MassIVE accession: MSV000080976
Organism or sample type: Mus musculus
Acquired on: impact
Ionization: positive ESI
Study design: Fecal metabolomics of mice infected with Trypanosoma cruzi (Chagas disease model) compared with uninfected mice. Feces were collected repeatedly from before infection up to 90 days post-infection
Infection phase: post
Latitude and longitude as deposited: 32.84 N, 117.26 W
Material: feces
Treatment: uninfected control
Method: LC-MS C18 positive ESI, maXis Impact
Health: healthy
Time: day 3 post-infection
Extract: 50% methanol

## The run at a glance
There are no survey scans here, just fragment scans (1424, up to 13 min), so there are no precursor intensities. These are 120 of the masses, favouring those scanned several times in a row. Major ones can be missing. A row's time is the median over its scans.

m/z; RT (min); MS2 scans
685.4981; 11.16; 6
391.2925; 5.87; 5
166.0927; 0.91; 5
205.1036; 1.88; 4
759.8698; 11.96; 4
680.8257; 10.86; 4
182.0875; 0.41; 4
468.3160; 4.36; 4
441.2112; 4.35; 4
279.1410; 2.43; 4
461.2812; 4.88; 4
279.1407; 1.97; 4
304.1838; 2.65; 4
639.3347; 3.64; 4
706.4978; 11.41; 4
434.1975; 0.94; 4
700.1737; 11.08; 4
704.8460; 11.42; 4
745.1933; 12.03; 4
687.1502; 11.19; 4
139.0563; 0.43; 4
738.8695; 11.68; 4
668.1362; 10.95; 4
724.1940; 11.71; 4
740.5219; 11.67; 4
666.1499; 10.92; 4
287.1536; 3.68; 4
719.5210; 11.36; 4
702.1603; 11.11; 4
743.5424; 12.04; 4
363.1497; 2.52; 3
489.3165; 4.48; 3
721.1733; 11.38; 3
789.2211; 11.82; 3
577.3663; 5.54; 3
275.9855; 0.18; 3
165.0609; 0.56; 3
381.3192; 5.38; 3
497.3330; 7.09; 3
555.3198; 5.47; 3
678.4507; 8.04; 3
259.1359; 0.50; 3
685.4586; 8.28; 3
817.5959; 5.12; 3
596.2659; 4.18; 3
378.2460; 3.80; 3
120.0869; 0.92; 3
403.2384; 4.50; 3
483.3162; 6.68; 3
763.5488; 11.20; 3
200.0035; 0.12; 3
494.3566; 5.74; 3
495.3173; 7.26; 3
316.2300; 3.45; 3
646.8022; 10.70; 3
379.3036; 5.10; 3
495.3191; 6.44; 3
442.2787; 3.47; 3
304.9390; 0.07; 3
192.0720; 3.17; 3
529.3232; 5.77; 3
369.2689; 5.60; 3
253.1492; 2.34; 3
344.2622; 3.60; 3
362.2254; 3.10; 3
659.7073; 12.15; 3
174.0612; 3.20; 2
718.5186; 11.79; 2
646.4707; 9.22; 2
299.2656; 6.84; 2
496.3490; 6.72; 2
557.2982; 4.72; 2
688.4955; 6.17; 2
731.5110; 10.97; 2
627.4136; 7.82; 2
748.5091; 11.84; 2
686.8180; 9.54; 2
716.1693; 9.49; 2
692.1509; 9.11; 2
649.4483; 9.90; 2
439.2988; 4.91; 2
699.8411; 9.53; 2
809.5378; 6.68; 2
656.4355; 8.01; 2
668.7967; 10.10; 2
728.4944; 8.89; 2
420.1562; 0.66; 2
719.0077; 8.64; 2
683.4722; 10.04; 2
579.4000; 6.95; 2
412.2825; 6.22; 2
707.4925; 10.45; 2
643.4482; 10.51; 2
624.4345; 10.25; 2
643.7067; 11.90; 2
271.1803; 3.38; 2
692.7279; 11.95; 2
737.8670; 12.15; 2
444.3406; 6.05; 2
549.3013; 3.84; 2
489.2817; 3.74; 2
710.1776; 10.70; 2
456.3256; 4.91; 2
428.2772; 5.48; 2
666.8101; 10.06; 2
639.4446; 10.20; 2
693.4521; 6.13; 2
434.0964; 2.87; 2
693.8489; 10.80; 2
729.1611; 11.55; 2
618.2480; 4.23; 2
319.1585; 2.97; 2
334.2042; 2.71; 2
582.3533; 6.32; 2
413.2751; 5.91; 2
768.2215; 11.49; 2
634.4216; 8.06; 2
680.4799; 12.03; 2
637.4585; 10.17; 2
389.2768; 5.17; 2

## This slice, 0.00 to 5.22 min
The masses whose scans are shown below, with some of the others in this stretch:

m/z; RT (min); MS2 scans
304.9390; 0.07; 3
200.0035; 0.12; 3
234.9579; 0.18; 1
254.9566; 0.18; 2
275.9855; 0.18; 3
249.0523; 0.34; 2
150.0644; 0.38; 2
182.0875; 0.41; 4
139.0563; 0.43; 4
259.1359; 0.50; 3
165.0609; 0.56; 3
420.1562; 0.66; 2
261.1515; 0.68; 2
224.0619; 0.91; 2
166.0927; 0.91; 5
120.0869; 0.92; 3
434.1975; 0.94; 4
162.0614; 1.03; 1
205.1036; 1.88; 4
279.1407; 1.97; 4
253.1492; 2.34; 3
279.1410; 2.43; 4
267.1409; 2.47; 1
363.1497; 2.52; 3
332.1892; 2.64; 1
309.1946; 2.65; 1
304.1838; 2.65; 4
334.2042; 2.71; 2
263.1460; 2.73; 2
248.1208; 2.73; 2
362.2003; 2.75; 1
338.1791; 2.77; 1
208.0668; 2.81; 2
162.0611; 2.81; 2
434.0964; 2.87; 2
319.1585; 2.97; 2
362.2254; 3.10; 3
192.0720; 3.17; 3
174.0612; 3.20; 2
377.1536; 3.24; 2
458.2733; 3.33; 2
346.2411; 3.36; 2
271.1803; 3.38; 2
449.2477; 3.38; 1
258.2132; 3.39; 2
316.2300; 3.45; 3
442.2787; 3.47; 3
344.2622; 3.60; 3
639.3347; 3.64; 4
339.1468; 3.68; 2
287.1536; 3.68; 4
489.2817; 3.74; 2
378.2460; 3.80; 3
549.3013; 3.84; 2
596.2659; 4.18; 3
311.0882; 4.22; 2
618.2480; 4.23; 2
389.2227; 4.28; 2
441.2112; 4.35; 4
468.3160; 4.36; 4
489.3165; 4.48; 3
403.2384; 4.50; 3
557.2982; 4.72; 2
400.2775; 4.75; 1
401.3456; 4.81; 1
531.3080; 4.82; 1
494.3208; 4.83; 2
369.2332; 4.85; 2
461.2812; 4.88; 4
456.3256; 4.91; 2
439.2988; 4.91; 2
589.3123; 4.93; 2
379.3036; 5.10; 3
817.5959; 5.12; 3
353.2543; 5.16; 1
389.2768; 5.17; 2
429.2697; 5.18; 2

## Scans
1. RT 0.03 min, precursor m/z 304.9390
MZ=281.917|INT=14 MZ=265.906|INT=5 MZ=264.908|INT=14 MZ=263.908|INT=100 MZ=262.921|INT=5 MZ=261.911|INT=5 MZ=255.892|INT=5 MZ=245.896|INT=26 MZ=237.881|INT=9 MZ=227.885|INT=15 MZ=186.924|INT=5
Reads as inorganic or metal-containing ion. Estimated probability 0.80.

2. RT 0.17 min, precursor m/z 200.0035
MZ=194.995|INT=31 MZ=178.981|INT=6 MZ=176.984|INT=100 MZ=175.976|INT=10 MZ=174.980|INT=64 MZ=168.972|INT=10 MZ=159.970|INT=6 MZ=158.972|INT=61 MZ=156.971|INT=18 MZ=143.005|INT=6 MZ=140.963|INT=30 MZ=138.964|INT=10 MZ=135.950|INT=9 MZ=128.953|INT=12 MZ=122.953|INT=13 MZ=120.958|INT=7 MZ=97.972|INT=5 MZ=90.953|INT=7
Reads as inorganic or metal-containing ion. Estimated probability 0.80.

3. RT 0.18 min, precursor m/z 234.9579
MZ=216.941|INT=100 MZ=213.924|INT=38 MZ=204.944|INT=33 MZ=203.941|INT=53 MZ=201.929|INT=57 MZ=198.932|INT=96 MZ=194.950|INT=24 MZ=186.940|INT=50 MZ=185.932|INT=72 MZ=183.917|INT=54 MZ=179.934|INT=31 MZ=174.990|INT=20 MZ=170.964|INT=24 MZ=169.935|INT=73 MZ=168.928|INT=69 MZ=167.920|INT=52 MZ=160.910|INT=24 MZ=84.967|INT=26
Reads as inorganic or metal-containing ion. Estimated probability 0.80.

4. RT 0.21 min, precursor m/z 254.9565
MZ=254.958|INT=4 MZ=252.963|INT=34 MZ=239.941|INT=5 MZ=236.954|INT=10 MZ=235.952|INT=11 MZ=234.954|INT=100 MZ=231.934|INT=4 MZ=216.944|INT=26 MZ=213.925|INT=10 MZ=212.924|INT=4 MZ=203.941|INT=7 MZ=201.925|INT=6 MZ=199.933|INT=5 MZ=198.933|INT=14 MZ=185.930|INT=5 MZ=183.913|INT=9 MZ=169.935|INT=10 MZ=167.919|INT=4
Reads as inorganic or metal-containing ion. Estimated probability 0.80.

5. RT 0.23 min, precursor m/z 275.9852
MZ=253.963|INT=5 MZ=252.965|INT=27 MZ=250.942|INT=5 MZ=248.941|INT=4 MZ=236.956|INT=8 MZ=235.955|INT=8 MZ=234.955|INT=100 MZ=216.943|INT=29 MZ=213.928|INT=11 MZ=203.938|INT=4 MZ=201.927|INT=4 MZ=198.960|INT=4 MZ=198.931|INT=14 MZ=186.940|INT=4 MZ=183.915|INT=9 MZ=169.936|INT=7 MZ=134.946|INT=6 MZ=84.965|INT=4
Reads as inorganic or metal-containing ion. Estimated probability 0.80.

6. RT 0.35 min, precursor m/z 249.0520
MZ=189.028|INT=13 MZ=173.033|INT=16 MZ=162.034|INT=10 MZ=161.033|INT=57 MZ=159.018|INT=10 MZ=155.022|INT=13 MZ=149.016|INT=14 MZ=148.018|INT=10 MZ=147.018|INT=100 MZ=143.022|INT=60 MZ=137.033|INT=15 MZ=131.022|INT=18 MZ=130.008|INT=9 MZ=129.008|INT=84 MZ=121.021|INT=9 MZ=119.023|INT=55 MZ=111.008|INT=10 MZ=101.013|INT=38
Reads as calcium adduct ion (CaC11H14N2Cl+). Estimated probability 0.58.

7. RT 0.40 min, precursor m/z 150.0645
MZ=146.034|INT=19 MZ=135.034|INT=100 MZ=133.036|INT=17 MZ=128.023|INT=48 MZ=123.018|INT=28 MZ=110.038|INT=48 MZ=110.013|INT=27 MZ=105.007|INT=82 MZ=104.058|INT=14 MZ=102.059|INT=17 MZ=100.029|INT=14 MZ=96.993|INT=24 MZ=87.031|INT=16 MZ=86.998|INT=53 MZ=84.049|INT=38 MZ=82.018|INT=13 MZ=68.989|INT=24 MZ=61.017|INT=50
Neutral losses: C2H7N to 105.007, CH2O2 to 104.058.

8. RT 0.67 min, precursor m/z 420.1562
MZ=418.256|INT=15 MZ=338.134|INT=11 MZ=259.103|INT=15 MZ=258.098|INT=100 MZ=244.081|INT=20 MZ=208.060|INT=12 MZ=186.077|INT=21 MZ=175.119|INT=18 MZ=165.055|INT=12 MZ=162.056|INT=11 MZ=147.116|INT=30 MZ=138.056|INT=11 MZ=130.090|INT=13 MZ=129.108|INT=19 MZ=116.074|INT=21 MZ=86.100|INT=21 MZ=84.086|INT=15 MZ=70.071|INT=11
Formula candidates: C21H24F2N3O2S+ 0.11.

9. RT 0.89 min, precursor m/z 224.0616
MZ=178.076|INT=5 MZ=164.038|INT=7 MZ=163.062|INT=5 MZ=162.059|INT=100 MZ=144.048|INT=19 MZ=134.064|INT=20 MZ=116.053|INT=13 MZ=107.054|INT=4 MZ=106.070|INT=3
Formula candidates: C7H14NO5S+ 0.20.

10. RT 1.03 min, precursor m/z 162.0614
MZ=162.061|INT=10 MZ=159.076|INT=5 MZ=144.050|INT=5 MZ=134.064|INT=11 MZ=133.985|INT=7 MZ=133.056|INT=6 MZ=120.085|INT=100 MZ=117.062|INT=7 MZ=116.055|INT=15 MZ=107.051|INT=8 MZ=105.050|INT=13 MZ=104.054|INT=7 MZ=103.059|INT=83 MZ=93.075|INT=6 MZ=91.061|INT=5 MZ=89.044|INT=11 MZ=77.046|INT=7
Neutral losses: CH2O2 to 116.055. Fragments: 116.055 C5H10NS+, 103.059 C5H11S+. Ion C6H12NO2S+, likely [M+H]+ of C6H11NO2S; structure open. Some main peaks are unassigned, so the spectrum may be mixed.

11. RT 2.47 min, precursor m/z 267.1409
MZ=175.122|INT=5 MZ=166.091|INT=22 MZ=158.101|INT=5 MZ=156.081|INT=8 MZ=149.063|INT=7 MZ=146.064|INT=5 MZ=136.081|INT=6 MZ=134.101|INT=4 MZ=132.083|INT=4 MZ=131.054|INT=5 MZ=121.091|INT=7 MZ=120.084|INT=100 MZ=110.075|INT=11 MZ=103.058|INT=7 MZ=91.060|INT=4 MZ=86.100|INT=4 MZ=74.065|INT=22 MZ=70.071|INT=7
Best ion formula, uncertain: C18H19O2+. The call may need more than this one scan. Some main peaks are unassigned, so the spectrum may be mixed.

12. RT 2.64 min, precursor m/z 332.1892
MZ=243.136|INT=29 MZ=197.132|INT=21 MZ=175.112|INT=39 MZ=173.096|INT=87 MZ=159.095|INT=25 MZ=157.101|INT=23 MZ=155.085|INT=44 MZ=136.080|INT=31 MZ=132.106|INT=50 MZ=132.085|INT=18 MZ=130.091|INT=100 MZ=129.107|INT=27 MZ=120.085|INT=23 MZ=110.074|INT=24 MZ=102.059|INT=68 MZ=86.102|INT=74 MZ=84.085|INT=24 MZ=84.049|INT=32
Best ion formula, uncertain: C19H26NO4+. This scan alone may not settle the call. Some main peaks are unassigned, so the spectrum may be mixed.

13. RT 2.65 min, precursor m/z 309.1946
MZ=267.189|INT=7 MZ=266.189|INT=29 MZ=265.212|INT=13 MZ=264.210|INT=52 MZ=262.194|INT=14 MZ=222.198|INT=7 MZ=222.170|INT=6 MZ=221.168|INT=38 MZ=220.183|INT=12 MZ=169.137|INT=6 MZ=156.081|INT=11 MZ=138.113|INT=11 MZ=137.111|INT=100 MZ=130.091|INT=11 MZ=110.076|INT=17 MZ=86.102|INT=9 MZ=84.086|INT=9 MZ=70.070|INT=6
Neutral losses: HNCO to 266.189. Best ion formula, uncertain: C15H25N4O3+. This scan alone may not settle the call.

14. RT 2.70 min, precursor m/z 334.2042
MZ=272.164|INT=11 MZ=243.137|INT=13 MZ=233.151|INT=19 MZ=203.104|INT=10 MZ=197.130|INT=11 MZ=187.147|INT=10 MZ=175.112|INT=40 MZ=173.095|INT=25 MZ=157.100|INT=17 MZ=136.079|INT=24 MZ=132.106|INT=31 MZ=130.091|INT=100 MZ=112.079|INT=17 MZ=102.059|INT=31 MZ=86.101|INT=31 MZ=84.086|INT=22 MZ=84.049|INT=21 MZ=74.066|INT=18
Best ion formula, uncertain: C16H32NO4S+. The call may need more than this one scan. Some main peaks are unassigned, so the spectrum may be mixed.

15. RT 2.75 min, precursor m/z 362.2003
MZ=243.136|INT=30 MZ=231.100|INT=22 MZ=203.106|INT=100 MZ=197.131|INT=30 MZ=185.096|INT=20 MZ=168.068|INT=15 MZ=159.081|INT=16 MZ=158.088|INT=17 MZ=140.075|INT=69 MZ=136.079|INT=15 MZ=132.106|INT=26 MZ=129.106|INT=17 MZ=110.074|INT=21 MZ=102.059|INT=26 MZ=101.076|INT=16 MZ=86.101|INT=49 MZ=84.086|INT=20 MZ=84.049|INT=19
Unassigned.

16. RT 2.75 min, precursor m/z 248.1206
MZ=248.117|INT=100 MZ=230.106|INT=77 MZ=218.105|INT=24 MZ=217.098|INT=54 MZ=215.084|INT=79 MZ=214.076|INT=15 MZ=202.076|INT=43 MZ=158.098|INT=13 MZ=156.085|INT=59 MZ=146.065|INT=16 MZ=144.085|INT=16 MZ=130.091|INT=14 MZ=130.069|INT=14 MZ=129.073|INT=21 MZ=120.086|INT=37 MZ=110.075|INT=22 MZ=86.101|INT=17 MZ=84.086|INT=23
Reads as metal adduct ion. Estimated probability 0.51.

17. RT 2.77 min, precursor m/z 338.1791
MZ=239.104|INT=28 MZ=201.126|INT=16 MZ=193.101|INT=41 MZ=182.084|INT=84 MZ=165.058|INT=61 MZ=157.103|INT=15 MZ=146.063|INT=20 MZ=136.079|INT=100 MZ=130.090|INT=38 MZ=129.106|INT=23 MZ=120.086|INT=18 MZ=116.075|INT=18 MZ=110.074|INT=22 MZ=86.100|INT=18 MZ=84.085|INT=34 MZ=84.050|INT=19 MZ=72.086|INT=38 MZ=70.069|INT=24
Unassigned.

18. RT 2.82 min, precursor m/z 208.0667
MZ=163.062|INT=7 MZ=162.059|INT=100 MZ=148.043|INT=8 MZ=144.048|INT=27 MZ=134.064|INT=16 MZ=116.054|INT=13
Best ion formula, uncertain: C7H14NO4S+. This ion alone may not settle the call. Estimated probability 0.69.

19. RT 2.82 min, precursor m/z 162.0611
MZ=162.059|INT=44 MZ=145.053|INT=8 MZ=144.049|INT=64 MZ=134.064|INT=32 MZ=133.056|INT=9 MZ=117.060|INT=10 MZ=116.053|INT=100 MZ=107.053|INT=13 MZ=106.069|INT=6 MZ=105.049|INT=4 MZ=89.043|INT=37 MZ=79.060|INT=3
Ion C6H12NO2S+, likely [M+H]+ of C6H11NO2S; structure open. Estimated probability 0.83.

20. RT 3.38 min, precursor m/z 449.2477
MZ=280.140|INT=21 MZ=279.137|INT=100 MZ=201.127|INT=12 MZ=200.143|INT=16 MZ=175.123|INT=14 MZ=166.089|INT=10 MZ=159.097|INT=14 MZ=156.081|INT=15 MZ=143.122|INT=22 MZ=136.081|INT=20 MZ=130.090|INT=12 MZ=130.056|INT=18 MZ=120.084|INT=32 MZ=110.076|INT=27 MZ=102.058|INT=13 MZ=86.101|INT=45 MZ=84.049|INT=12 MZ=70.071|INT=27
Unknown.

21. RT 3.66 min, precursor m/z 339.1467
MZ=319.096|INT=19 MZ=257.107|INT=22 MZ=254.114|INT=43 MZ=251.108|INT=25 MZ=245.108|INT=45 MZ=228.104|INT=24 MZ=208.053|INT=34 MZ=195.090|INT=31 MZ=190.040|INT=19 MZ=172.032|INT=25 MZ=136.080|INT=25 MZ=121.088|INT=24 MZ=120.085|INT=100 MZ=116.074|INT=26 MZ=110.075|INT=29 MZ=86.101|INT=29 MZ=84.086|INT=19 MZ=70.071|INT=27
Not annotated.

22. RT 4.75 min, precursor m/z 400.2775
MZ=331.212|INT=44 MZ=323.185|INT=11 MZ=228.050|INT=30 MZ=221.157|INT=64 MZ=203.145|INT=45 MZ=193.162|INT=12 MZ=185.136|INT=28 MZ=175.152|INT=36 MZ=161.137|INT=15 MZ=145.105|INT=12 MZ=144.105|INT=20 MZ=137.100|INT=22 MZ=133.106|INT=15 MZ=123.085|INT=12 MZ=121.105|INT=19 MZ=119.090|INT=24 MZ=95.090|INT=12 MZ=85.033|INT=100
No confident match or formula.

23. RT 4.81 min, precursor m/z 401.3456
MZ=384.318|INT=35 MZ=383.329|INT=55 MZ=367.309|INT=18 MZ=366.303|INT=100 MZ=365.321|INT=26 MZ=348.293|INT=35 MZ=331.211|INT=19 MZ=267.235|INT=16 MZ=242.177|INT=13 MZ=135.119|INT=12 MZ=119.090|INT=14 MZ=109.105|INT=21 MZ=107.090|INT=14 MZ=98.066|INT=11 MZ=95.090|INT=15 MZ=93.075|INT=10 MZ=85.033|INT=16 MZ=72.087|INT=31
Neutral losses: NH3 to 384.318.

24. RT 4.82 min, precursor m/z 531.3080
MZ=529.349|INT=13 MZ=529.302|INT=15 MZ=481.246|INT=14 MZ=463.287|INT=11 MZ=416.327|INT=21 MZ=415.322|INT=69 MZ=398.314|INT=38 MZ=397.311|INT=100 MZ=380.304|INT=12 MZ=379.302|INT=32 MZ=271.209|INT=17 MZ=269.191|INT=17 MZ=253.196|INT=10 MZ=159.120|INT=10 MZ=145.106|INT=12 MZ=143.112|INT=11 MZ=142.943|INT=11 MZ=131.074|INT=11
Best ion formula, uncertain: C27H48O8P+. This scan alone may not settle the call. Some main peaks are unassigned, so the spectrum may be mixed.

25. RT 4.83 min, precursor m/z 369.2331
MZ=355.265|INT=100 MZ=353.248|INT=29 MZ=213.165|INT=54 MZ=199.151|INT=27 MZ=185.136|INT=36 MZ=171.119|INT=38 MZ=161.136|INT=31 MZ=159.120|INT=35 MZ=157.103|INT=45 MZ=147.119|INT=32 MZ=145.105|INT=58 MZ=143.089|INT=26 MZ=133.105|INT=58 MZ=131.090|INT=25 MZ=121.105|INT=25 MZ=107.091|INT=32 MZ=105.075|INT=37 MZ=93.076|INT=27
Unknown.

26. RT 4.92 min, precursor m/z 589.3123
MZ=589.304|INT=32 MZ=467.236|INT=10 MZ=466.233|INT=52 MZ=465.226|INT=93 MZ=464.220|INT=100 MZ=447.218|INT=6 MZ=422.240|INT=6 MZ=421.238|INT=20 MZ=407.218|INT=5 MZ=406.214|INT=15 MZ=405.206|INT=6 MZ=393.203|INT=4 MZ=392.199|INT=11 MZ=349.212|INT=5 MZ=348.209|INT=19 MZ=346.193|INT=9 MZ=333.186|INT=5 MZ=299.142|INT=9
Formula candidates: C26H45N4O11+ 0.08.

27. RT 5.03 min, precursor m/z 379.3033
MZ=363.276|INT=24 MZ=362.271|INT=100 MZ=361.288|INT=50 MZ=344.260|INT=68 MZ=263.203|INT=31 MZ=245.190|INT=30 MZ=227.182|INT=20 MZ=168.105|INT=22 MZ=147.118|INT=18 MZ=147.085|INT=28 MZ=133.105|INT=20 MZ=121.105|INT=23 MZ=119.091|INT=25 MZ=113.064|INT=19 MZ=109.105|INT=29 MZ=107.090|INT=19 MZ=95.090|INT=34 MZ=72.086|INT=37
Not annotated.

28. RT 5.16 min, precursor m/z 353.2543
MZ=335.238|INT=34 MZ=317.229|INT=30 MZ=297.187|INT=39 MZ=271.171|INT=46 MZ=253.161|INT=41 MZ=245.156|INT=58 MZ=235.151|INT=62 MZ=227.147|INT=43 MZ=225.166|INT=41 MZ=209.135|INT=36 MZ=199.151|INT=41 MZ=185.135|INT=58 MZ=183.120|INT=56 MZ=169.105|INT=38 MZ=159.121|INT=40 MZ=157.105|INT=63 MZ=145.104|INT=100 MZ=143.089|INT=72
Formula candidates: C21H37O2S+ 0.11.

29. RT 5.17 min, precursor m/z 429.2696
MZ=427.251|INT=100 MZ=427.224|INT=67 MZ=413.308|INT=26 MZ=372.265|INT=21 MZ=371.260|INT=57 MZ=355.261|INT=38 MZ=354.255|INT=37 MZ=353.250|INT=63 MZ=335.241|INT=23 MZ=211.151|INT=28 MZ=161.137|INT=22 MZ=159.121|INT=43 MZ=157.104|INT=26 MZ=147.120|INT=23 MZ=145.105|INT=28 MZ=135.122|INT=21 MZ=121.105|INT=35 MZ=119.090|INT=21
Best ion formula, uncertain: C26H37O5+. This scan alone may not settle the call.

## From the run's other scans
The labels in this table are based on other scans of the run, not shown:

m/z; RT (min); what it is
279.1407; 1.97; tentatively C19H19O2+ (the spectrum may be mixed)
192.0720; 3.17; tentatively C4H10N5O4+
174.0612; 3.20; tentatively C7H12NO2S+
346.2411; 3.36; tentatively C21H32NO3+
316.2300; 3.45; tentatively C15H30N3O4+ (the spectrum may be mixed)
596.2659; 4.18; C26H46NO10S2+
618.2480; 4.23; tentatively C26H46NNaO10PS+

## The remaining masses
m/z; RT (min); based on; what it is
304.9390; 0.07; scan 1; probably an inorganic or metal-containing ion
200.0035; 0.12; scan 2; probably an inorganic or metal-containing ion
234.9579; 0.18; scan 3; probably an inorganic or metal-containing ion
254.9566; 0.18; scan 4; probably an inorganic or metal-containing ion
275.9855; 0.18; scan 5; probably an inorganic or metal-containing ion
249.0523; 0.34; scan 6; probably a calcium adduct ion
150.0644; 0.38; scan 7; no label
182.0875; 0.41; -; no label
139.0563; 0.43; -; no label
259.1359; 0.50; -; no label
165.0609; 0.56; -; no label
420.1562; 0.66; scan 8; no label
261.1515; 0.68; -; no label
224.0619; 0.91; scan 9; no label
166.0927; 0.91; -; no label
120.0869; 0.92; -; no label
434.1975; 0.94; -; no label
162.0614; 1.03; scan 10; probably C6H11NO2S [M+H]+ (the spectrum may be mixed)
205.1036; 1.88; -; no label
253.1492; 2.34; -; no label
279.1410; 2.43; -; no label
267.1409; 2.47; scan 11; tentatively C18H19O2+ (the spectrum may be mixed)
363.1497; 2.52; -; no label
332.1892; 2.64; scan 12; tentatively C19H26NO4+ (the spectrum may be mixed)
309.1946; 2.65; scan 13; tentatively C15H25N4O3+
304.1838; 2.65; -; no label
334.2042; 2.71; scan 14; tentatively C16H32NO4S+ (the spectrum may be mixed)
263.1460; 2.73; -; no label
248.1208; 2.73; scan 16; probably a metal adduct ion
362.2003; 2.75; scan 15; no label
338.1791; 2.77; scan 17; no label
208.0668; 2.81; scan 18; tentatively C7H14NO4S+
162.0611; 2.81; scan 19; probably C6H11NO2S [M+H]+
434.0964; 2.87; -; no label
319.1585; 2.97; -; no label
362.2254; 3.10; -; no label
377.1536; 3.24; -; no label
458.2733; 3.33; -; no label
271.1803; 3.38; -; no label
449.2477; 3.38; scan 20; no label
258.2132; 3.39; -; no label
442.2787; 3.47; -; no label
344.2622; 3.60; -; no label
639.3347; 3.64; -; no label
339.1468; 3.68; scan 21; no label
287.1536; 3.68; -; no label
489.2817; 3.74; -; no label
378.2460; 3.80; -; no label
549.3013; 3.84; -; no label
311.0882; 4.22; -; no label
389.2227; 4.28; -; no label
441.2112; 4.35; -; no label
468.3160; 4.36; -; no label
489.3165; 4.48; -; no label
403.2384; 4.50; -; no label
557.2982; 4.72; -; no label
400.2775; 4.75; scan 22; no label
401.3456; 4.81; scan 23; no label
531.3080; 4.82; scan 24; tentatively C27H48O8P+ (the spectrum may be mixed)
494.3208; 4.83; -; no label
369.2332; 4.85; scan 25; no label
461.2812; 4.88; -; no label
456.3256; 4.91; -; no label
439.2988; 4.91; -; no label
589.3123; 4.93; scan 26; no label
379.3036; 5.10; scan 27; no label
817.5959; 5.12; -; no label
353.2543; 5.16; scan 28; no label
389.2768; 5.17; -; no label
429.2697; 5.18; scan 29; tentatively C26H37O5+